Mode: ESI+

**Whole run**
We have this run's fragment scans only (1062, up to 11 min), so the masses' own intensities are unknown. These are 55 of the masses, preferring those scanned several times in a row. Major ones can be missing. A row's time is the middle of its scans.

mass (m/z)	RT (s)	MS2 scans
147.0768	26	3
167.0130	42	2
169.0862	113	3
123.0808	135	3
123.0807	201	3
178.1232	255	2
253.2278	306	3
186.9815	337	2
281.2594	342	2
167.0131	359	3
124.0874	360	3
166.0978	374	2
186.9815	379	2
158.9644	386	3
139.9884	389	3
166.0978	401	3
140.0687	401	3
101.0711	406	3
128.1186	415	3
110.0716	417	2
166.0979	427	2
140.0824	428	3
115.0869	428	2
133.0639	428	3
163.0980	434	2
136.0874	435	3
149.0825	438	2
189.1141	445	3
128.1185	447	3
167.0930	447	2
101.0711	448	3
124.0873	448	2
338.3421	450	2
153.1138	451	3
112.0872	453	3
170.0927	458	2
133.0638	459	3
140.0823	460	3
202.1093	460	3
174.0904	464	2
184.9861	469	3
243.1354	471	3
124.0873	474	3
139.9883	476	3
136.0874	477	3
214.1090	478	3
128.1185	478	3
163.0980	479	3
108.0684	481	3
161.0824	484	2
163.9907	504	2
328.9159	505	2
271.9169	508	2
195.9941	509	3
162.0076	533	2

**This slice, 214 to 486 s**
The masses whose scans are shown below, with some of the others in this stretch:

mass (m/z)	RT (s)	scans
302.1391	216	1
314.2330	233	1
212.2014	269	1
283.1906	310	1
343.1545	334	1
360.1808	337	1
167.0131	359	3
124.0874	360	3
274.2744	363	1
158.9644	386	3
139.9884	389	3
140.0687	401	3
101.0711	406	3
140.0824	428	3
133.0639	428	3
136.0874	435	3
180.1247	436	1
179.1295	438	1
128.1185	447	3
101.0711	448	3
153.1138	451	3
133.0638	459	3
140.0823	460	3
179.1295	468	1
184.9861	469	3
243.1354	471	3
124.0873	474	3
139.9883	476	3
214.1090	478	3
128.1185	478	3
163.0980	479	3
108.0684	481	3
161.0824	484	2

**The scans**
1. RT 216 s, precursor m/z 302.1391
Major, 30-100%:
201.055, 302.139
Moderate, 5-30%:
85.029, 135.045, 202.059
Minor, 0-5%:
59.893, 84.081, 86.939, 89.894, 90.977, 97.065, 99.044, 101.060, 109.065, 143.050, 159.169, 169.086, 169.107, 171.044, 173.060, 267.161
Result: Composition C17H20NO4+; not identified further. Class: Benzodioxoles.
Annotated peaks: 85.029 = C4H5O2+; 97.065 = C6H9O+; 135.045 = C8H7O2+; 169.086 = C9H13O3+; 171.044 = C11H7O2+; 173.060 = C11H9O2+; 201.055 = C12H9O3+; 302.139 = C17H20NO4+ (precursor)

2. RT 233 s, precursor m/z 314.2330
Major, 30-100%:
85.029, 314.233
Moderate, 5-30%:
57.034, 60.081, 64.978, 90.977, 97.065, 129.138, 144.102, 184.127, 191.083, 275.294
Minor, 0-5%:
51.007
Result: Composition C17H32NO4+; not identified further. Class: Fatty Acyls.
Annotated peaks: 57.034 = C3H5O+; 60.081 = C3H10N+; 85.029 = C4H5O2+; 97.065 = C6H9O+; 144.102 = C7H14NO2+; 314.233 = C17H32NO4+ (precursor)

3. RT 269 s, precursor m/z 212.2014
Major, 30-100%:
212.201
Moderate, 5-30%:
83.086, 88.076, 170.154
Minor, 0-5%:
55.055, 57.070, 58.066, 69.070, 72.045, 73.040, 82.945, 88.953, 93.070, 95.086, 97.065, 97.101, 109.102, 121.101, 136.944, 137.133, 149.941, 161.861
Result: Ion C13H26NO+, likely [M+H]+ of C13H25NO; structure open.
Annotated peaks: 55.055 = C4H7+; 57.070 = C4H9+; 58.066 = C3H8N+; 69.070 = C5H9+; 72.045 = C3H6NO+; 83.086 = C6H11+; 88.076 = C4H10NO+; 93.070 = C7H9+; 95.086 = C7H11+; 97.065 = C6H9O+; 97.101 = C7H13+; 109.102 = C8H13+; 137.133 = C10H17+; 170.154 = C10H20NO+; 212.201 = C13H26NO+ (precursor)
Chance of each structure for C13H25NO [M+H]+: N-Ethyl-4-menthane-3-carboxamide, CCNC(=O)C1CC(C)CCC1C(C)C (0.21); not listed (0.79)

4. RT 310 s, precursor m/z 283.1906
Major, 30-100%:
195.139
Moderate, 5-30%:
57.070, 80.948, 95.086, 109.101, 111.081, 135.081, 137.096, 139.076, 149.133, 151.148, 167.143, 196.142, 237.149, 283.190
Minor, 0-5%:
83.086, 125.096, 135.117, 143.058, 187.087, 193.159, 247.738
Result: Ion C16H27O4+, likely [M+H]+ of C16H26O4; structure open.
Annotated peaks: 57.070 = C4H9+; 83.086 = C6H11+; 95.086 = C7H11+; 109.101 = C8H13+; 111.081 = C7H11O+; 125.096 = C8H13O+; 135.081 = C9H11O+; 135.117 = C10H15+; 137.096 = C9H13O+; 139.076 = C8H11O2+; 149.133 = C11H17+; 151.148 = C11H19+; 167.143 = C11H19O+; 193.159 = C13H21O+; 195.139 = C12H19O2+; 237.149 = C14H21O3+; 283.190 = C16H27O4+ (precursor)

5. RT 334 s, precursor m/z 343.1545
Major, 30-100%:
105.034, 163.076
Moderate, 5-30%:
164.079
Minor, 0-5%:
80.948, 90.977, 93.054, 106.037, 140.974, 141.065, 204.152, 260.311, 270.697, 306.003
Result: [M+H]+ of C20H22O5; a weak lead is Di(propylene glycol) dibenzoate, CC(COCC(C)OC(=O)c1ccccc1)OC(=O)c1ccccc1 or something close to it. A better scan would help confirm this.
Annotated peaks: 105.034 = C7H5O+; 163.076 = C10H11O2+
Chance of each structure for C20H22O5 [M+H]+: Di(propylene glycol) dibenzoate, CC(COCC(C)OC(=O)c1ccccc1)OC(=O)c1ccccc1 (0.35); 2-(2-benzoyloxypropoxy)propyl benzoate, CC(COC(=O)c1ccccc1)OCC(C)OC(=O)c1ccccc1 (0.18); 3-(3-benzoyloxypropoxy)propyl benzoate, O=C(OCCCOCCCOC(=O)c1ccccc1)c1ccccc1 (0.08); not listed (0.39)

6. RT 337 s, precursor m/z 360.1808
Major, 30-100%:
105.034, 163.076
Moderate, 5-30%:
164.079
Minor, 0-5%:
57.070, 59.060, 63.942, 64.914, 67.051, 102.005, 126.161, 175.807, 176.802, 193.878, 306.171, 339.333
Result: Comes out with scan 5, and the two masses fit one molecule, C20H22O5, as [M+H]+ there and [M+NH4]+ here. The ion is then C20H26NO5+.
Annotated peaks: 105.034 = C7H5O+; 163.076 = C10H11O2+

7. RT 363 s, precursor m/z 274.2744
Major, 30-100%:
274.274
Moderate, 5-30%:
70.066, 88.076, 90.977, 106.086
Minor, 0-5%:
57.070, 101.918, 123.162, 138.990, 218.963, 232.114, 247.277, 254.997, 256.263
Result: Composition C16H36NO2+; not identified further.
Annotated peaks: 57.070 = C4H9+; 70.066 = C4H8N+; 88.076 = C4H10NO+; 106.086 = C4H12NO2+; 256.263 = C16H34NO+; 274.274 = C16H36NO2+ (precursor)

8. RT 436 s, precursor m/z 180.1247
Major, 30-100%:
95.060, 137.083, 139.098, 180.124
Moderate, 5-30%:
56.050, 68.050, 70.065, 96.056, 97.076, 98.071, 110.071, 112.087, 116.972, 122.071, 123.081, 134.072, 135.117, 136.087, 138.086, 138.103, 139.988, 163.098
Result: Composition C8H14N5+; not identified further.
Annotated peaks: 56.050 = C3H6N+; 68.050 = C4H6N+; 70.065 = C4H8N+; 95.060 = C5H7N2+; 96.056 = C4H6N3+; 97.076 = C5H9N2+; 98.071 = C4H8N3+; 110.071 = C5H8N3+; 112.087 = C5H10N3+; 122.071 = C6H8N3+; 134.072 = C7H8N3+; 136.087 = C7H10N3+; 137.083 = C6H9N4+; 138.103 = C7H12N3+; 139.098 = C6H11N4+; 163.098 = C8H11N4+; 180.124 = C8H14N5+ (precursor)

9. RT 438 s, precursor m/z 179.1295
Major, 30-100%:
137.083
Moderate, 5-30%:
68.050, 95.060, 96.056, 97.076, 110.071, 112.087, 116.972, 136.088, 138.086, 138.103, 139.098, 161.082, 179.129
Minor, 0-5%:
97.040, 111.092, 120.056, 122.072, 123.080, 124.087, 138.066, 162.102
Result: Composition C9H15N4+; not identified further.
Annotated peaks: 68.050 = C4H6N+; 95.060 = C5H7N2+; 96.056 = C4H6N3+; 97.076 = C5H9N2+; 110.071 = C5H8N3+; 112.087 = C5H10N3+; 120.056 = C6H6N3+; 124.087 = C6H10N3+; 136.088 = C7H10N3+; 137.083 = C6H9N4+; 138.103 = C7H12N3+; 139.098 = C6H11N4+; 179.129 = C9H15N4+ (precursor)

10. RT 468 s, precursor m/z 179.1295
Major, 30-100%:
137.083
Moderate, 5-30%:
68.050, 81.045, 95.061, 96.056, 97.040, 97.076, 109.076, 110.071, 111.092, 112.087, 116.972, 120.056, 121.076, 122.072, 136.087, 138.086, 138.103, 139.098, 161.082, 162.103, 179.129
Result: Composition C9H15N4+; not identified further.
Annotated peaks: 68.050 = C4H6N+; 81.045 = C4H5N2+; 95.061 = C5H7N2+; 96.056 = C4H6N3+; 97.076 = C5H9N2+; 109.076 = C6H9N2+; 110.071 = C5H8N3+; 111.092 = C6H11N2+; 112.087 = C5H10N3+; 120.056 = C6H6N3+; 121.076 = C7H9N2+; 122.072 = C6H8N3+; 136.087 = C7H10N3+; 137.083 = C6H9N4+; 138.103 = C7H12N3+; 139.098 = C6H11N4+; 162.103 = C9H12N3+; 179.129 = C9H15N4+ (precursor)

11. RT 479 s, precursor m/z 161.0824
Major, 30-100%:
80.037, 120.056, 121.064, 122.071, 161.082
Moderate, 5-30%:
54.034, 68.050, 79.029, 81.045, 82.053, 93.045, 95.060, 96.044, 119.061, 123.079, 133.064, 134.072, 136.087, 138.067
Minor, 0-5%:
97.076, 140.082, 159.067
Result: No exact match. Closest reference: a known compound, CCc1noc(C2CN=CNC2)n1 ([M+H-H2O]+ 163.0978), shifted by -2.0157 (-H2). That gives C8H9N4+. Treat the relationship as a lead only.
Annotated peaks: 54.034 = C3H4N+; 79.029 = C4H3N2+; 80.037 = C4H4N2+•; 81.045 = C4H5N2+; 93.045 = C5H5N2+; 95.060 = C5H7N2+; 119.061 = C7H7N2+; 120.056 = C6H6N3+; 121.064 = C6H7N3+•; 122.071 = C6H8N3+; 134.072 = C7H8N3+; 161.082 = C8H9N4+ (precursor)

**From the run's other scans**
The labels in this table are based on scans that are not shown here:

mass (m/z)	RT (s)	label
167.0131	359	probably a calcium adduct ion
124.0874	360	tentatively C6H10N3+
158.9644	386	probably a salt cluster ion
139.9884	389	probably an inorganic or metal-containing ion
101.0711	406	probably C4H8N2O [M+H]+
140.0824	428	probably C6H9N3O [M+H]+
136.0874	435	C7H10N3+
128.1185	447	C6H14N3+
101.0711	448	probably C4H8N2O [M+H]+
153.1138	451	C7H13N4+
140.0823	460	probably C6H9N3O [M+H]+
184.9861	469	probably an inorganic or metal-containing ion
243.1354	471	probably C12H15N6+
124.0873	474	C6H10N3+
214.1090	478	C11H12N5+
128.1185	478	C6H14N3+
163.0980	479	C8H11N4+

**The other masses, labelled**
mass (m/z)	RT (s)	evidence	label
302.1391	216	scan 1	C17H20NO4+
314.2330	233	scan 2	C17H32NO4+
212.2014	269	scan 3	probably C13H25NO [M+H]+
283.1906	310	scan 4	probably C16H26O4 [M+H]+
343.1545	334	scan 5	tentatively Di(propylene glycol) dibenzoate or an isomer, C20H22O5 [M+H]+, usually a lab contaminant
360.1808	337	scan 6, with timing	probably [M+NH4]+ of the molecule that gives 343.1545 (tentatively Di(propylene glycol) dibenzoate or an isomer), usually a lab contaminant
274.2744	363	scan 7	C16H36NO2+
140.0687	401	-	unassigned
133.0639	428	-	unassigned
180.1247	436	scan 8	C8H14N5+
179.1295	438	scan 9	C9H15N4+
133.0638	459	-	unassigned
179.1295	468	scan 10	C9H15N4+
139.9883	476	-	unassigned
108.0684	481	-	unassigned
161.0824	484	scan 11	C8H9N4+

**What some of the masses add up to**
- At 334 s, 2 masses probably come from one molecule, tentatively Di(propylene glycol) dibenzoate or an isomer (C20H22O5), usually a lab contaminant: 343.1545 [M+H]+ and 360.1808 [M+NH4]+.